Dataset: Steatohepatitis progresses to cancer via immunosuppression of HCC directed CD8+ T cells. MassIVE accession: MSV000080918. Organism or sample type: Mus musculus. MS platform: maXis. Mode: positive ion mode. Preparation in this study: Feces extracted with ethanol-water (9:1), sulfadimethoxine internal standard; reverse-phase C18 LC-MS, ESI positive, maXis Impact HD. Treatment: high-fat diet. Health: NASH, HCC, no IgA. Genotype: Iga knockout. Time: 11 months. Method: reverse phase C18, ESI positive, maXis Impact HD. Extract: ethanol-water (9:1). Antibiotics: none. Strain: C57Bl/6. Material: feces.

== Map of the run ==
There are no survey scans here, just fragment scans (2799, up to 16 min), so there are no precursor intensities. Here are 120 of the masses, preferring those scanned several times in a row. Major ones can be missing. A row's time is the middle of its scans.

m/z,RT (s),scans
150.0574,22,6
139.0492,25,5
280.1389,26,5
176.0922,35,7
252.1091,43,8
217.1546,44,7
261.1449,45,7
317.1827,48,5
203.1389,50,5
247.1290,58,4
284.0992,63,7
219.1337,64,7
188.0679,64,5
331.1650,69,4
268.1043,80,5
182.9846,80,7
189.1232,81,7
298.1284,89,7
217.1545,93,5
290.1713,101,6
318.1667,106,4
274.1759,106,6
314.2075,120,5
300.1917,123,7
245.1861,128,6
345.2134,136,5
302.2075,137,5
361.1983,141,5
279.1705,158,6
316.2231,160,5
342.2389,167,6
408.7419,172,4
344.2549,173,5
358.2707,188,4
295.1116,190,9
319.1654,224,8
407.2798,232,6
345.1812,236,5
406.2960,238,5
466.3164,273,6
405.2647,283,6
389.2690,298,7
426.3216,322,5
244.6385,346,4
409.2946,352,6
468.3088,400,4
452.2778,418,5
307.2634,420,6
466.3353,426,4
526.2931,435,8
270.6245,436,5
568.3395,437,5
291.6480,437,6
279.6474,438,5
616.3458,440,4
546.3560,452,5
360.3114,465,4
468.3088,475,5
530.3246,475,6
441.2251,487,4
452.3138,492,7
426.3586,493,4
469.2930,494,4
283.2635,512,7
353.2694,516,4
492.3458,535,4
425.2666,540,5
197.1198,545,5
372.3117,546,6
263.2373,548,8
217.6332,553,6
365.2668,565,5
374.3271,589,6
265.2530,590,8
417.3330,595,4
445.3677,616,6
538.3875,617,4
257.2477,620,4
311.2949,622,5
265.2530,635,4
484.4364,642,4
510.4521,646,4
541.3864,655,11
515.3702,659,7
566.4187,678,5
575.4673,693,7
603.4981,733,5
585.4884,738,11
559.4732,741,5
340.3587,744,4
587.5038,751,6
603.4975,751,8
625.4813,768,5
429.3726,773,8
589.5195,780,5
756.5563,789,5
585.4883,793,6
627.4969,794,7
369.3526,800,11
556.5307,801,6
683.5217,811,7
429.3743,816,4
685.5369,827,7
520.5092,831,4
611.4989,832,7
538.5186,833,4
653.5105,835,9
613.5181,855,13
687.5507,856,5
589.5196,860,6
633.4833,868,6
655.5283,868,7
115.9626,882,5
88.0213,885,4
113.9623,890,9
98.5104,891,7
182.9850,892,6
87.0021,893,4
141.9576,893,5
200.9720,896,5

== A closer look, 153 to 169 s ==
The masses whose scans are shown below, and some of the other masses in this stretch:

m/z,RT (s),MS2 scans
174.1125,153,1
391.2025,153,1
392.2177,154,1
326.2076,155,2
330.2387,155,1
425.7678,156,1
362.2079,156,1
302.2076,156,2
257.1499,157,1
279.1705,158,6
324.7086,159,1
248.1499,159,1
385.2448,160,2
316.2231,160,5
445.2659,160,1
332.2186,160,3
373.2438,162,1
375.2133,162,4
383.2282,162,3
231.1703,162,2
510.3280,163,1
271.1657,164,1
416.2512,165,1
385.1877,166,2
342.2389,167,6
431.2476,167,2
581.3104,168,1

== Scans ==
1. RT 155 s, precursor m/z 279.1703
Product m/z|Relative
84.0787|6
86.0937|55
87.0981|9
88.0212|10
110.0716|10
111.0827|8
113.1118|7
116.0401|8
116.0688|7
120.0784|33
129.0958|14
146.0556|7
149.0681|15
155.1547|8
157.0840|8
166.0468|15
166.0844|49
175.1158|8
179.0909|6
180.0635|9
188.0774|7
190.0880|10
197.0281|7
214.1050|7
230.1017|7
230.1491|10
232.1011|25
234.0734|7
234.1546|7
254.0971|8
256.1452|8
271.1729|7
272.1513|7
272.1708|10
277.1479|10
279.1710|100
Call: Tentative composition C15H23N2O3+.

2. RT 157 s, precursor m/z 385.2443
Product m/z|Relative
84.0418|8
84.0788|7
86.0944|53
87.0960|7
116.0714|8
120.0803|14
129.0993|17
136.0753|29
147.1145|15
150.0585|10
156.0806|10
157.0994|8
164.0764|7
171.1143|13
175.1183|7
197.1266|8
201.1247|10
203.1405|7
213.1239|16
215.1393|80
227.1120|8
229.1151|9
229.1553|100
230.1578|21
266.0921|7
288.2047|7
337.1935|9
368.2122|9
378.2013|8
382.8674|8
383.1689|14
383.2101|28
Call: Ion formula C18H33N4O5+; adduct and structure open. This scan alone may not settle the call.

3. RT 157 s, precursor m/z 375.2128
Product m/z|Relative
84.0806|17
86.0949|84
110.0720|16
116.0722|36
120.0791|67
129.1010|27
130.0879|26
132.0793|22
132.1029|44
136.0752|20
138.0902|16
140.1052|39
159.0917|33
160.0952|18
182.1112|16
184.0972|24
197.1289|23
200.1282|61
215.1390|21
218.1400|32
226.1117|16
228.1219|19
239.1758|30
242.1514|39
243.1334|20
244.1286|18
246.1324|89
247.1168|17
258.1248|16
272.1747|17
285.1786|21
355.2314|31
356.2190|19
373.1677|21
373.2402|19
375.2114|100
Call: Ion formula C17H31N2O7+; adduct and structure open. This scan alone may not settle the call.

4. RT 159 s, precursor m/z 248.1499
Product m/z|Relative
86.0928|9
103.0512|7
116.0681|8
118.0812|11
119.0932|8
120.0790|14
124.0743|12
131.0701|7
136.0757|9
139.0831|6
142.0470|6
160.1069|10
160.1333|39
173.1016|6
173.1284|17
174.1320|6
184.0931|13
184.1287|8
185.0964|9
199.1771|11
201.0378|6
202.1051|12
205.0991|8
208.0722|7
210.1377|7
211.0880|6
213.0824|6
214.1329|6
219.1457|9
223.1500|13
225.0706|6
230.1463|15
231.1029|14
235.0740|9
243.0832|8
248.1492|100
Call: Tentative composition C11H22NO5+. This scan alone may not settle the call.

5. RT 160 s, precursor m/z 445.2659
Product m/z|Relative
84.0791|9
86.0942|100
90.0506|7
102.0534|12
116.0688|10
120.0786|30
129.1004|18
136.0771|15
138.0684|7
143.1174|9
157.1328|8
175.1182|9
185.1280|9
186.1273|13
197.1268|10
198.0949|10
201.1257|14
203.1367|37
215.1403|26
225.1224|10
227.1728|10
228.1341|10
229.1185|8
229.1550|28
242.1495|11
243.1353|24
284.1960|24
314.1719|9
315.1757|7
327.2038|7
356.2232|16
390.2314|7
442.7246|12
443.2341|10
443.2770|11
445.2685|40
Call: Tentative composition C20H37N4O7+. This scan alone may not settle the call.

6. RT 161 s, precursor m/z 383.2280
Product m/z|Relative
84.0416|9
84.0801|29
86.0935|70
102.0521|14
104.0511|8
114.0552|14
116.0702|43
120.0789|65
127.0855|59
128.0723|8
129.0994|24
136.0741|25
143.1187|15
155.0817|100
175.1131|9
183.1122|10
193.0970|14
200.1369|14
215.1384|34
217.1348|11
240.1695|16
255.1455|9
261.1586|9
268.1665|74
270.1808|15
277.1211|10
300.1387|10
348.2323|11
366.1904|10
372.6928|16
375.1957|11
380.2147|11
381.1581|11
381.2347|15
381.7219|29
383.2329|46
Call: C18H31N4O5+; most likely C18H30N4O5 as [M+H]+. No structure assigned.
Annotated peaks:
84.0801 C5H10N+
114.0552 C5H8NO2+
116.0702 C5H10NO2+
127.0855 C6H11N2O+
136.0741 C6H8N4+•
155.0817 C7H11N2O2+
183.1122 C9H15N2O2+
193.0970 C10H13N2O2+
215.1384 C10H19N2O3+
240.1695 C12H22N3O2+
261.1586 C15H21N2O2+
270.1808 C13H24N3O3+

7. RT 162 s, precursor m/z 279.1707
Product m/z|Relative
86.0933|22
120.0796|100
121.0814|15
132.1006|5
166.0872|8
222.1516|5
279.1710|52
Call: C15H23N2O3+; most likely C15H22N2O3 as [M+H]+. No structure assigned. Class: Carboxylic acids and derivatives. This scan alone may not settle the call.
Annotated peaks:
120.0796 C8H10N+
132.1006 C6H14NO2+
279.1710 C15H23N2O3+ (precursor)

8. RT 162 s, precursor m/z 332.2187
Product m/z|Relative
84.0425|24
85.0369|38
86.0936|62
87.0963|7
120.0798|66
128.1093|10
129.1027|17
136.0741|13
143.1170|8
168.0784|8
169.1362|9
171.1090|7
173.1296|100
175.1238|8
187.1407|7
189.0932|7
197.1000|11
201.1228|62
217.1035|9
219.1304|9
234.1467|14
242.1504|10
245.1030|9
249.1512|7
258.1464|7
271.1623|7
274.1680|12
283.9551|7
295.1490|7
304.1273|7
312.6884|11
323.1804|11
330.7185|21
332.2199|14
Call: Ion formula C15H30N3O5+; adduct and structure open. This scan alone may not settle the call.

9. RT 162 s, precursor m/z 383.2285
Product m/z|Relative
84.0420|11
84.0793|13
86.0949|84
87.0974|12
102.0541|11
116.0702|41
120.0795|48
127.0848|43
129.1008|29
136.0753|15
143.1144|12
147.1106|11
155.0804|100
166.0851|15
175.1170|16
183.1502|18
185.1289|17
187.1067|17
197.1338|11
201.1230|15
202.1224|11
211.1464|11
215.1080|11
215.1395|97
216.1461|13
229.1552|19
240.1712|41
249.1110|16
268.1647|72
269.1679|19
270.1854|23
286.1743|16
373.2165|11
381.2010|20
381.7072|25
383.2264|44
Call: Tentative composition C18H31N4O5+. Another ion of the same compound would help confirm this.
Annotated peaks:
102.0541 C4H8NO2+
116.0702 C5H10NO2+
120.0795 C8H10N+
129.1008 C6H13N2O+
136.0753 C8H10NO+
155.0804 C7H11N2O2+
166.0851 C9H12NO2+
187.1067 C8H15N2O3+
201.1230 C9H17N2O3+
202.1224 C13H16NO+
211.1464 C16H19+
249.1110 C14H17O4+
268.1647 C13H22N3O3+
286.1743 C13H24N3O4+ loss of C5H7NO
383.2264 C18H31N4O5+ (precursor)

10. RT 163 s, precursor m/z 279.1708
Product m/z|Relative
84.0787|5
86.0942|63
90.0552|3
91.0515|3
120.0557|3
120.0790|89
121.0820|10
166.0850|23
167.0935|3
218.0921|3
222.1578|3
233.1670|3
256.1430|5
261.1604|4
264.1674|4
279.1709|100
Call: Ion formula C15H23N2O3+; adduct and structure open. This scan alone may not settle the call.

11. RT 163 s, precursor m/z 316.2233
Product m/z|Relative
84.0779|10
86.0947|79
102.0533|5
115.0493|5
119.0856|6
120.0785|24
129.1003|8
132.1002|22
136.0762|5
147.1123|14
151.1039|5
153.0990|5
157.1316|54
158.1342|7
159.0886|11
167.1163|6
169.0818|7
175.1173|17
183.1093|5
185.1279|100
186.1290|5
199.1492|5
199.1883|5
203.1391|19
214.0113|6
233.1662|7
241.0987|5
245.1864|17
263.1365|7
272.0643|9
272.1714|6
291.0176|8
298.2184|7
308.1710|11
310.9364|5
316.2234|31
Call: C15H30N3O4+; most likely C15H29N3O4 as [M+H]+. No structure assigned. This scan alone may not settle the call.
Annotated peaks:
115.0493 C4H7N2O2+
119.0856 C9H11+
147.1123 C6H15N2O2+
167.1163 C9H15N2O+
185.1279 C9H17N2O2+
203.1391 C9H19N2O3+
245.1864 C12H25N2O3+ loss of C3H5NO
316.2234 C15H30N3O4+ (precursor)
Structure candidates for C15H29N3O4 [M+H]+, most likely first:
0.12 Leu-Ala-Leu, CC(C)CC(N)C(=O)NC(C)C(=O)NC(CC(C)C)C(=O)O
0.06 Ala-Ile-Ile, CCC(C)C(NC(=O)C(NC(=O)C(C)N)C(C)CC)C(=O)O
0.05 Ala-Leu-Leu, CC(C)CC(NC(=O)C(CC(C)C)NC(=O)C(C)N)C(=O)O
0.04 Ile-Ala-Ile, CCC(C)C(N)C(=O)NC(C)C(=O)NC(C(=O)O)C(C)CC
0.04 Ala-Ile-Leu, CCC(C)C(NC(=O)C(C)N)C(=O)NC(CC(C)C)C(=O)O
0.69 none of these

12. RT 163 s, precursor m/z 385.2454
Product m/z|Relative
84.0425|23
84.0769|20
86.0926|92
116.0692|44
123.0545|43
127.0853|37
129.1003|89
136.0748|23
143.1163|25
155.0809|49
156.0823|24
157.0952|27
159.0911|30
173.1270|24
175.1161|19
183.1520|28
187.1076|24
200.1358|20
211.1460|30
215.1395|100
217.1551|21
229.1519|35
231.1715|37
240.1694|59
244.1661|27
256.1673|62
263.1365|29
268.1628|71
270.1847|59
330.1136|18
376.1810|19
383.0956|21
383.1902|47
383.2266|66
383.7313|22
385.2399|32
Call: Tentative composition C18H33N4O5+. This scan alone may not settle the call.

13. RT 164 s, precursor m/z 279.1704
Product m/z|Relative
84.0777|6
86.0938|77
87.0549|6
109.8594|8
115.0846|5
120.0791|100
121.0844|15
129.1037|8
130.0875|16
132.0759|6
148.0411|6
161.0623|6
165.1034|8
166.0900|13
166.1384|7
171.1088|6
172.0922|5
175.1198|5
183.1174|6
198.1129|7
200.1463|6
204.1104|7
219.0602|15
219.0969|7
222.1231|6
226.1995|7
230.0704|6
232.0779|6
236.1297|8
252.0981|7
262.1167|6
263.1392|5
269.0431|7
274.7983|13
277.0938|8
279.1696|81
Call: C15H23N2O3+; most likely C15H22N2O3 as [M+H]+. No structure assigned.

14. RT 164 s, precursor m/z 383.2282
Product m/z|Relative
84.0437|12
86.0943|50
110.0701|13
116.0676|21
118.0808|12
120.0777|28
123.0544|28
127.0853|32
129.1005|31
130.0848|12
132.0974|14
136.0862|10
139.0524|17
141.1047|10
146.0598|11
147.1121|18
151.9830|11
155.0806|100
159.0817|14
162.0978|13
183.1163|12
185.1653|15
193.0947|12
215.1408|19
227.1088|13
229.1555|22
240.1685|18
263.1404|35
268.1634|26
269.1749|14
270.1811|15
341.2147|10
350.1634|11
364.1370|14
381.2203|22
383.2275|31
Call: By mass alone: 147.1121 C6H15N2O2+, 136.0862 C7H10N3+, 110.0701 C5H8N3+, 84.0437 C4H6NO+.

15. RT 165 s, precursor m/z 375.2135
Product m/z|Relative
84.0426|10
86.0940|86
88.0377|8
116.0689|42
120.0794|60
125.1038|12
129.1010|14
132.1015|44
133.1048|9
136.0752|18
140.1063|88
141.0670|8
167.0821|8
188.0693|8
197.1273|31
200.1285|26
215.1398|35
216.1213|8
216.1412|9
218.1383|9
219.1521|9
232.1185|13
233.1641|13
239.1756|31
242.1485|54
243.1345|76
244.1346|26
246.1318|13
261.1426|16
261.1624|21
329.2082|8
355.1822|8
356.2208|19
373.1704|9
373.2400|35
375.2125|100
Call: Tentative composition C17H31N2O7+. This scan alone may not settle the call.

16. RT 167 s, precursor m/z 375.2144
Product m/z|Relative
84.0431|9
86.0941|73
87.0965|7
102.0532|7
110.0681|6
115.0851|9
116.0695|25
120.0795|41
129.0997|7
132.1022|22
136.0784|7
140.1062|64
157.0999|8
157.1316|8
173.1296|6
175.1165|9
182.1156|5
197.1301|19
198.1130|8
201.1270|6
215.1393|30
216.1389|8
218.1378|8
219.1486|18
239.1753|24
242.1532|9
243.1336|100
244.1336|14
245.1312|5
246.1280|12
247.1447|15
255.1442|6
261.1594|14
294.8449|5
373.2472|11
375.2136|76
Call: Tentative composition C17H31N2O7+. This scan alone may not settle the call.
Annotated peaks:
116.0695 C5H10NO2+
120.0795 C8H10N+
132.1022 C6H14NO2+
140.1062 C8H14NO+
157.0999 C12H13+
201.1270 C14H17O+
215.1393 C10H19N2O3+
218.1378 C10H20NO4+
239.1753 C13H23N2O2+
242.1532 C16H20NO+
243.1336 C11H19N2O4+
244.1336 C15H18NO2+
255.1442 C10H23O7+
261.1594 C15H21N2O2+
375.2136 C17H31N2O7+ (precursor)

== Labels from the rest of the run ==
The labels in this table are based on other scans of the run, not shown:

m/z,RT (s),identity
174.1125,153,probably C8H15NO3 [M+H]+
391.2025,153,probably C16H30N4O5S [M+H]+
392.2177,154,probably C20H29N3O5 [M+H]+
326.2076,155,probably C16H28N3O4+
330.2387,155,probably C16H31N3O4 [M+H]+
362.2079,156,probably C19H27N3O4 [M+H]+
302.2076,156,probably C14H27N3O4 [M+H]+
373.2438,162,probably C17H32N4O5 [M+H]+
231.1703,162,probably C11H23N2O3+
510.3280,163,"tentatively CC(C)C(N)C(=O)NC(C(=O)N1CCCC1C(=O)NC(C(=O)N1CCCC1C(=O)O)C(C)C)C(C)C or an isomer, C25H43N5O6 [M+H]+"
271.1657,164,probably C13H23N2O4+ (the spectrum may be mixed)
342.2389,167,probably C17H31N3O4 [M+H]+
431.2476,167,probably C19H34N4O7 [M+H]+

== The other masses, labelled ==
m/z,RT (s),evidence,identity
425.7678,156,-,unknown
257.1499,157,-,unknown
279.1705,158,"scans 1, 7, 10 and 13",probably C15H22N2O3 [M+H]+
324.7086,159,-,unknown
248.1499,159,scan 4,tentatively C11H22NO5+
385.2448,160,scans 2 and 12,probably C18H33N4O5+
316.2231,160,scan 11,probably C15H29N3O4 [M+H]+
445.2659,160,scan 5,tentatively C20H37N4O7+
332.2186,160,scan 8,probably C15H30N3O5+
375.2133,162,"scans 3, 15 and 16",probably C17H31N2O7+
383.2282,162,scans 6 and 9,probably C18H30N4O5 [M+H]+
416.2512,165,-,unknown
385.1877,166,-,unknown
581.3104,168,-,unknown